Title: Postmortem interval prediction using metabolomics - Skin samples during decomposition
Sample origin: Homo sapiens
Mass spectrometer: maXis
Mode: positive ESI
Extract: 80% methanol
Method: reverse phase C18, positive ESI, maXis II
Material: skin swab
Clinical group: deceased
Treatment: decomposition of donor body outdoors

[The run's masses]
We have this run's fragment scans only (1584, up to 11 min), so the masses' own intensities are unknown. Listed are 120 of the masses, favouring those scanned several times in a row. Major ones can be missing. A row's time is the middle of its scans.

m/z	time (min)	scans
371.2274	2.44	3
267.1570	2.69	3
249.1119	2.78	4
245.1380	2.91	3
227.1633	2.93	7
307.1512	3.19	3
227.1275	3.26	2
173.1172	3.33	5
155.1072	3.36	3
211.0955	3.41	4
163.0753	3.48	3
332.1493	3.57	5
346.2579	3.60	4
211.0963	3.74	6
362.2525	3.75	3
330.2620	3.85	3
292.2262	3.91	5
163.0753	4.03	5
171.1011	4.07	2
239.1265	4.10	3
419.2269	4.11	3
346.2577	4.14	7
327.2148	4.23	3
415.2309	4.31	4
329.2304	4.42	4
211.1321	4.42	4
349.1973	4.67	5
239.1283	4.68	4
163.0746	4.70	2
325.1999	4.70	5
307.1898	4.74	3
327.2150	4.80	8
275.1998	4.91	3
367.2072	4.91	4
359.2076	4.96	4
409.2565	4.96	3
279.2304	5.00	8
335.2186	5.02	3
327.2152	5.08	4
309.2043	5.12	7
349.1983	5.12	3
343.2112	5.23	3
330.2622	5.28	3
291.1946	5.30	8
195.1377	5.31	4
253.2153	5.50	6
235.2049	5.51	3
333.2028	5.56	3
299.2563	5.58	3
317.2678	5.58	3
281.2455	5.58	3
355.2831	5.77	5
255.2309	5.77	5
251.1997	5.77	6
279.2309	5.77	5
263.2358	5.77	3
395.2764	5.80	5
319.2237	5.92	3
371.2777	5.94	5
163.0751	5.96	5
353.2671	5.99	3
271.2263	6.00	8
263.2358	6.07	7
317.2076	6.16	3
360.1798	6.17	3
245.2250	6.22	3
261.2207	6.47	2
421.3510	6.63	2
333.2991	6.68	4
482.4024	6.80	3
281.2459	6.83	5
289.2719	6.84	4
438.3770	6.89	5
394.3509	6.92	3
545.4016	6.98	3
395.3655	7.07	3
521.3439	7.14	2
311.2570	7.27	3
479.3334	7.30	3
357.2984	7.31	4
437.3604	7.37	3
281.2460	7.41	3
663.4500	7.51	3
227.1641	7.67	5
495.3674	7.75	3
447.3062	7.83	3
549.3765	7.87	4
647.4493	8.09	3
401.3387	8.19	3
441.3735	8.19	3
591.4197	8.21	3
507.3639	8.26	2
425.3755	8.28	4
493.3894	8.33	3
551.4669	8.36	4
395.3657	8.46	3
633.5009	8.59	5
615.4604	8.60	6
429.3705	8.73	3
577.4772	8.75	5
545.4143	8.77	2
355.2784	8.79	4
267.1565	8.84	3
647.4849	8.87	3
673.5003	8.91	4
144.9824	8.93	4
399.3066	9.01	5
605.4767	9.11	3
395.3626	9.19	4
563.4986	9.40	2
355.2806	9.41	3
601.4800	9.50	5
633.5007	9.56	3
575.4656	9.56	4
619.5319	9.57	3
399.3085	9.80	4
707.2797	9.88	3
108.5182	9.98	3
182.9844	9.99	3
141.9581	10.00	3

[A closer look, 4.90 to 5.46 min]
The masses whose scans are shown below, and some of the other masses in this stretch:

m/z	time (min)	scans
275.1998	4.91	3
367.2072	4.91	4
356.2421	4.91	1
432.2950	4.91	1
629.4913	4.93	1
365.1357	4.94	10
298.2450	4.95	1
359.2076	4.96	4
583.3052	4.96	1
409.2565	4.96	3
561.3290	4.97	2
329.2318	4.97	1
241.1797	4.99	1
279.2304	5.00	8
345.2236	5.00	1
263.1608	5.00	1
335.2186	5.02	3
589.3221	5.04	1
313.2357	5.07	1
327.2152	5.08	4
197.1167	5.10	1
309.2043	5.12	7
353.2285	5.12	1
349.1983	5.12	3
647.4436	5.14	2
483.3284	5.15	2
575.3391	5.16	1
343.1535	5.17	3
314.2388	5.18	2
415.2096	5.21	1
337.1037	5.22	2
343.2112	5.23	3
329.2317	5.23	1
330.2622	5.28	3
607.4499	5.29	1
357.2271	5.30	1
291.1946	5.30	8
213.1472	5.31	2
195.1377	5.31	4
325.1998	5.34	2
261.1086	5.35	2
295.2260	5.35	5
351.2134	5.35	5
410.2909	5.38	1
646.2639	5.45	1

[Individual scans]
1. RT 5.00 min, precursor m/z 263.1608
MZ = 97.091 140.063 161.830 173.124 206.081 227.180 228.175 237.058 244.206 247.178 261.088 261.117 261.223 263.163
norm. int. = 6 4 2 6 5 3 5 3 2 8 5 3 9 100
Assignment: Composition C14H24NaO3+; not identified further. This ion alone may not settle the call.

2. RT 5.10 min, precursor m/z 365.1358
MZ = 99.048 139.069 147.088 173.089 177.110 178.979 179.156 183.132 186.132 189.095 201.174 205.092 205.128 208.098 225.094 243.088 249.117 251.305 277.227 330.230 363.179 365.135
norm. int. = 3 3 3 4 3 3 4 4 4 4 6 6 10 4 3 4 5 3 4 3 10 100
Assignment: Tentative composition C20H22NaO5+. This ion alone may not settle the call.

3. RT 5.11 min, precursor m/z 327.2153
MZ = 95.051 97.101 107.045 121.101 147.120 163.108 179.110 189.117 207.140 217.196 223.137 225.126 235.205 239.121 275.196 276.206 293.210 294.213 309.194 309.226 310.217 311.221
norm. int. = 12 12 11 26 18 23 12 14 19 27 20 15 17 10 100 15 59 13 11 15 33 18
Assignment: Tentative composition C18H31O5+. This scan alone may not settle the call.

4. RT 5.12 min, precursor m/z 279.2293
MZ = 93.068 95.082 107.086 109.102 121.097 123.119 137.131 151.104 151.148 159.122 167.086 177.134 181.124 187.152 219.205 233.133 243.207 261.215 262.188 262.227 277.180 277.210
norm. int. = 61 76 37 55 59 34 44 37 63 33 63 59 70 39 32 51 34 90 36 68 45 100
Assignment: Neutral losses: 2 H2O to 243.207. No formula scored well. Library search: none.

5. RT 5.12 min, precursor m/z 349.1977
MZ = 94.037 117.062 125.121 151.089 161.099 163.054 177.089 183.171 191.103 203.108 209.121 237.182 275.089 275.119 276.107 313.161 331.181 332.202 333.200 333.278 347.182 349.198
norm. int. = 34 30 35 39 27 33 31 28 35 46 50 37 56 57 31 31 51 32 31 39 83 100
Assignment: Tentative composition C20H29O5+. This scan alone may not settle the call. Some main peaks are unassigned, so the spectrum may be mixed.

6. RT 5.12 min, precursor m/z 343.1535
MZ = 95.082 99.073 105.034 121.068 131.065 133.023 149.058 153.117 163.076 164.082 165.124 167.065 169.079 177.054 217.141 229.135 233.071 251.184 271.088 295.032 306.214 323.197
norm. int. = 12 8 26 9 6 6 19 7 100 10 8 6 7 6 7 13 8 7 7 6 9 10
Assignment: [M+H]+ of C20H22O5; probably Di(propylene glycol) dibenzoate, CC(COCC(C)OC(=O)c1ccccc1)OC(=O)c1ccccc1 or a near isomer.
Assigned peaks:
  177.054 C10H9O3+ (C10H14O2 lost)
  163.076 C10H11O2+ (C10H12O3 lost)
  105.034 C7H5O+
Candidates for C20H22O5 [M+H]+, with the chance of each:
  43% Di(propylene glycol) dibenzoate, CC(COCC(C)OC(=O)c1ccccc1)OC(=O)c1ccccc1
  6% 3-(3-benzoyloxypropoxy)propyl benzoate, O=C(OCCCOCCCOC(=O)c1ccccc1)c1ccccc1
  5% 2-(2-benzoyloxypropoxy)propyl benzoate, CC(COC(=O)c1ccccc1)OCC(C)OC(=O)c1ccccc1
  46% other

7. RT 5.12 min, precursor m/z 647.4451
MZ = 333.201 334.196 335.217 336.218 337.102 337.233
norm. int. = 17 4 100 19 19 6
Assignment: Composition C36H64NaO8+; not identified further. This scan alone may not settle the call.
Assigned peaks:
  337.233 C18H34NaO4+
  335.217 C18H32NaO4+
  333.201 C18H30NaO4+

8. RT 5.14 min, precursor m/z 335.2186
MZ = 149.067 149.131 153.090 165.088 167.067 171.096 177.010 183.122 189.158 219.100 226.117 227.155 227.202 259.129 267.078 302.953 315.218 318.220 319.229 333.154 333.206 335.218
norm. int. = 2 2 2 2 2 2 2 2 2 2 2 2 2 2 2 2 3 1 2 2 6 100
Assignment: Tentative composition C20H31O4+. This scan alone may not settle the call.

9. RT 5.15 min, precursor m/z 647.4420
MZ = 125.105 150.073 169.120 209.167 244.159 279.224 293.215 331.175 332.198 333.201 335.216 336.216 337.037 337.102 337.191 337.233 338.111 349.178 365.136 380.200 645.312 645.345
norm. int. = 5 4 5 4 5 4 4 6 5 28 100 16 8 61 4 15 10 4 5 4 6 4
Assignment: Tentative composition C36H64NaO8+. This scan alone may not settle the call.
Assigned peaks:
  337.233 C18H34NaO4+
  335.216 C18H32NaO4+
  333.201 C18H30NaO4+
  169.120 C8H18NaO2+

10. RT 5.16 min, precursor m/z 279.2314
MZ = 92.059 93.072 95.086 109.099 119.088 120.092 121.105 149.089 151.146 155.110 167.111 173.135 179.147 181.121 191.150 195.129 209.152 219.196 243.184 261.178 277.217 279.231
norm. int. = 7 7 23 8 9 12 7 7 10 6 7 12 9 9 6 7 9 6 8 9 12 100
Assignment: Tentative composition C18H31O2+.

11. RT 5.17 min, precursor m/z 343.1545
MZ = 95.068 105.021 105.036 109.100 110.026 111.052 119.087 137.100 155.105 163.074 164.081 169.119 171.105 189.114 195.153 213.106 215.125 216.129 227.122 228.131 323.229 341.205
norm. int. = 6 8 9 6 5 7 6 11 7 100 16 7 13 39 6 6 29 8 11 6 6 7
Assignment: Tentatively Di(propylene glycol) dibenzoate, CC(COCC(C)OC(=O)c1ccccc1)OC(=O)c1ccccc1 or a related isomer (C20H22O5, [M+H]+).
Assigned peaks:
  189.114 C9H17O4+ (C11H6O lost)
  163.074 C10H11O2+ (C10H12O3 lost)
  155.105 C9H15O2+ (C11H8O3 lost)
  109.100 C8H13+
Candidates for C20H22O5 [M+H]+, with the chance of each:
  43% Di(propylene glycol) dibenzoate, CC(COCC(C)OC(=O)c1ccccc1)OC(=O)c1ccccc1
  57% other

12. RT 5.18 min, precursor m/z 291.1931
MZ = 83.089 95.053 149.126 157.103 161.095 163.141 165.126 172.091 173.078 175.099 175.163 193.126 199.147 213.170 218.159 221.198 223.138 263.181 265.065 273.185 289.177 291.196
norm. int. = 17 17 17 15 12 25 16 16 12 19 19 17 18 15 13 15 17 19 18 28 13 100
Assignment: Tentative composition C18H27O3+. This scan alone may not settle the call. Some main peaks are unassigned, so the spectrum may be mixed.

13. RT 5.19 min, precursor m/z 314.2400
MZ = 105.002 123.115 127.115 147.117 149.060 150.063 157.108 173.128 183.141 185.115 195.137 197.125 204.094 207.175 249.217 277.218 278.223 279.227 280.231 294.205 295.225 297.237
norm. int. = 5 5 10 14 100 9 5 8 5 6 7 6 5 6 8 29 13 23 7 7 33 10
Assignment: C18H33O4+; most likely C18H32O4 as [M+H]+. No structure assigned. The selected precursor is its M+1 isotope peak.

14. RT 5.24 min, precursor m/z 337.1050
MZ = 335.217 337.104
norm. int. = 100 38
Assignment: Tentative composition C18H18NaO5+. This ion alone may not settle the call. Some main peaks are unassigned, so the spectrum may be mixed.

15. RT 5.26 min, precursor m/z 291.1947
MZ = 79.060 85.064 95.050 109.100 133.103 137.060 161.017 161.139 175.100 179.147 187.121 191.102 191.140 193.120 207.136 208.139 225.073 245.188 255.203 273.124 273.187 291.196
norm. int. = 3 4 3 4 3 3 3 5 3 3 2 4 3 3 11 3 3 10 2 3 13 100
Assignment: Composition C18H27O3+; not identified further.

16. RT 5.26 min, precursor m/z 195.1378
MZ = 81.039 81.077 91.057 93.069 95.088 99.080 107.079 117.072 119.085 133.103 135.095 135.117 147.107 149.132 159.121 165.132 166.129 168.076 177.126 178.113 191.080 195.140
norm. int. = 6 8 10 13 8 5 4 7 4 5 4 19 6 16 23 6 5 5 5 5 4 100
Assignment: C12H19O2+; most likely C12H18O2 as [M+H]+. No structure assigned.

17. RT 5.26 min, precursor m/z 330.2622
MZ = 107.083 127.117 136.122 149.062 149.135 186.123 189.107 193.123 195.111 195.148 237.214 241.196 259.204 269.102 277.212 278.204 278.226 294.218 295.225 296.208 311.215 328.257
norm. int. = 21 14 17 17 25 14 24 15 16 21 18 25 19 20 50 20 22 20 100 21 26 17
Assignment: Tentative composition C18H36NO4+. Some main peaks are unassigned, so the spectrum may be mixed.

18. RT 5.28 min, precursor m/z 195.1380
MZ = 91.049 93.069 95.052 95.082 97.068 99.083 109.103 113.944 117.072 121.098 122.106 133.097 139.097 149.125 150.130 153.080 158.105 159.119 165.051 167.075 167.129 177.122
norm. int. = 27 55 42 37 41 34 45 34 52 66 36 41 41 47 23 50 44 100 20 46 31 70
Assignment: Neutral losses: 2 H2O to 159.119. Low-mass fragments fit 109.103 C8H13+. No formula scored well. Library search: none.

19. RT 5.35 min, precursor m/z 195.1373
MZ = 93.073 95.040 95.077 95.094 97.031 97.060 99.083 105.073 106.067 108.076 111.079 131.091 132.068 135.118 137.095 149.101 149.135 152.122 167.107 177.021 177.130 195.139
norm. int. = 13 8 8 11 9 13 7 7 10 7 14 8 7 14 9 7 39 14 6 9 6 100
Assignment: Tentative composition C12H19O2+.

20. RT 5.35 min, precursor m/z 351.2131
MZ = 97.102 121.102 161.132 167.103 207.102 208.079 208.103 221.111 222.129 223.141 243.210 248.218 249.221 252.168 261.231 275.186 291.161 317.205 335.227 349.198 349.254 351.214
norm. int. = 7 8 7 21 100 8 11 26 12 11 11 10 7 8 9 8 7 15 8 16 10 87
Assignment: Tentative composition C20H31O5+. This scan alone may not settle the call.

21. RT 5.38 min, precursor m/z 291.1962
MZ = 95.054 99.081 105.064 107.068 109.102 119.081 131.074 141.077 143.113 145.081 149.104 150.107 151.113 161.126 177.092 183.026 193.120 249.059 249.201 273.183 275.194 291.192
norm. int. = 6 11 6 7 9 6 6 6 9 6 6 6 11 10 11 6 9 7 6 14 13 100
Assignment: Low-mass fragments fit 109.102 C8H13+. No formula scored well. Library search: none.

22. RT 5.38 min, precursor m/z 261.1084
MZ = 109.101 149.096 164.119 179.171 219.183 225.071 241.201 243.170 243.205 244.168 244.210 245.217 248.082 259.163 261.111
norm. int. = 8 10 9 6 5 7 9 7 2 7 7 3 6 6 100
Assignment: Tentative composition C13H18NaO4+. This ion alone may not settle the call.

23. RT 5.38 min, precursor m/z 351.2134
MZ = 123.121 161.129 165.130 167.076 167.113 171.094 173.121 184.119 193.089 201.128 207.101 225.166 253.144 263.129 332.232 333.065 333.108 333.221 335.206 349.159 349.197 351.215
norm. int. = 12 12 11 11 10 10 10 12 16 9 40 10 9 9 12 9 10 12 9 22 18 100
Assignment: Tentative composition C20H31O5+. This scan alone may not settle the call.

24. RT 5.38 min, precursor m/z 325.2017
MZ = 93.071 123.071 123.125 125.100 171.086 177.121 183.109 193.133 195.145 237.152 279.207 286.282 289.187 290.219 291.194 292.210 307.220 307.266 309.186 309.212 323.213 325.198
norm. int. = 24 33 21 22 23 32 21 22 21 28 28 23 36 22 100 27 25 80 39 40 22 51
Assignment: Low-mass fragments fit 93.071 C7H9+. No formula scored well. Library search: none.

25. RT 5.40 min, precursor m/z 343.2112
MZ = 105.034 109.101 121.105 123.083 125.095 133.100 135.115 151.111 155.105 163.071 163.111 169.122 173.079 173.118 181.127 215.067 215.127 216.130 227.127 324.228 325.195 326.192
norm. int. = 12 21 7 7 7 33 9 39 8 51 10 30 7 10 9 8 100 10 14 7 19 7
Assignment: Tentative composition C18H31O6+. The call may need more than this one scan.
Assigned peaks:
  227.127 C12H19O4+ (C6H12O2 lost)
  215.127 C11H19O4+ (C7H12O2 lost)
  173.118 C9H17O3+ (C9H14O3 lost)
  169.122 C10H17O2+ (C8H14O4 lost)
  163.111 C11H15O+ (C7H16O5 lost)
  155.105 C9H15O2+ (C9H16O4 lost)
  151.111 C10H15O+ (C8H16O5 lost)
  135.115 C10H15+
  133.100 C10H13+
  125.095 C8H13O+
  109.101 C8H13+
  105.034 C7H5O+

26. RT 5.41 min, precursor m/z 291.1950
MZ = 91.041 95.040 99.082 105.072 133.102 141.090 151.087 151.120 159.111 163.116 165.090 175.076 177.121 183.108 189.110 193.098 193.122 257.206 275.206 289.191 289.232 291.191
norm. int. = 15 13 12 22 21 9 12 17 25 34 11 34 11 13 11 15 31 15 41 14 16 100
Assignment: Neutral losses: H2S to 257.206. Low-mass fragments fit 133.102 C10H13+. No formula scored well. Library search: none.

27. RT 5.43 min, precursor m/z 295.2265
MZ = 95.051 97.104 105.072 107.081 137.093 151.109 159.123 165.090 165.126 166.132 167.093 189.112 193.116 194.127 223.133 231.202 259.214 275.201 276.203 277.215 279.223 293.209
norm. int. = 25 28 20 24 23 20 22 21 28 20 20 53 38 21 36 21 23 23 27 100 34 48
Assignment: Neutral losses: H2O to 277.215. No formula scored well. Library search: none.

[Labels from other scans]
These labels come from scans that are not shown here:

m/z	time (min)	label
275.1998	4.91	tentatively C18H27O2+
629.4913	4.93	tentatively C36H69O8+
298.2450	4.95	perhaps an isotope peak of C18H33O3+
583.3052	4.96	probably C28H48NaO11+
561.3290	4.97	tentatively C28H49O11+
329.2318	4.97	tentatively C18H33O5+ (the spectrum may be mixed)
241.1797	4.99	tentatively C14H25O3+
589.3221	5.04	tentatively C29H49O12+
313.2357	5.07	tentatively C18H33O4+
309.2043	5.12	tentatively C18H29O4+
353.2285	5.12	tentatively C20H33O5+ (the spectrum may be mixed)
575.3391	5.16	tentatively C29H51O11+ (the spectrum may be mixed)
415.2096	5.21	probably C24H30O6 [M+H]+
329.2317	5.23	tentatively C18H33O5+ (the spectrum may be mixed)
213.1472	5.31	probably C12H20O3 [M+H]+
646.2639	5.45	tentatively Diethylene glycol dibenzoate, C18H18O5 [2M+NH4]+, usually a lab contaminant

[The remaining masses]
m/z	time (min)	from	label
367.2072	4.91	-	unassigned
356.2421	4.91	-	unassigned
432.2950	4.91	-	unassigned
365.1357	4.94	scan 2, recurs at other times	tentatively C20H22NaO5+ (perhaps background, or a peak's tail)
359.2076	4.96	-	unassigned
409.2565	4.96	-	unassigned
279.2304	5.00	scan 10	tentatively C18H31O2+
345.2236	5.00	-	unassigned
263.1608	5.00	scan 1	probably C14H24NaO3+
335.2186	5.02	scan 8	tentatively C20H31O4+
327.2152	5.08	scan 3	tentatively C18H31O5+
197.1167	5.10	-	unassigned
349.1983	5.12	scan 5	tentatively C20H29O5+ (the spectrum may be mixed)
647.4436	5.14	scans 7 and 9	probably C36H64NaO8+
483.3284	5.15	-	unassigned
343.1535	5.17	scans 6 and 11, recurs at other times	likely Di(propylene glycol) dibenzoate or an isomer, C20H22O5 [M+H]+, usually a lab contaminant (perhaps background, or a peak's tail)
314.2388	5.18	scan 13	perhaps an isotope peak of C18H33O4+
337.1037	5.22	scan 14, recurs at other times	tentatively C18H18NaO5+ (the spectrum may be mixed) (perhaps background, or a peak's tail)
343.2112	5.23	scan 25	tentatively C18H31O6+
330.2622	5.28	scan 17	tentatively C18H36NO4+ (the spectrum may be mixed)
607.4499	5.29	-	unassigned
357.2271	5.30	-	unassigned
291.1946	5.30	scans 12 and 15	tentatively C18H27O3+ (the spectrum may be mixed)
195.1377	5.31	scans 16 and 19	probably C12H18O2 [M+H]+
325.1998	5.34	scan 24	unassigned
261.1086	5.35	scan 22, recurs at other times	tentatively C13H18NaO4+ (perhaps background, or a peak's tail)
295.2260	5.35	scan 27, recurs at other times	unassigned (perhaps background, or a peak's tail)
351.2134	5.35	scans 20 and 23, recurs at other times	tentatively C20H31O5+ (perhaps background, or a peak's tail)
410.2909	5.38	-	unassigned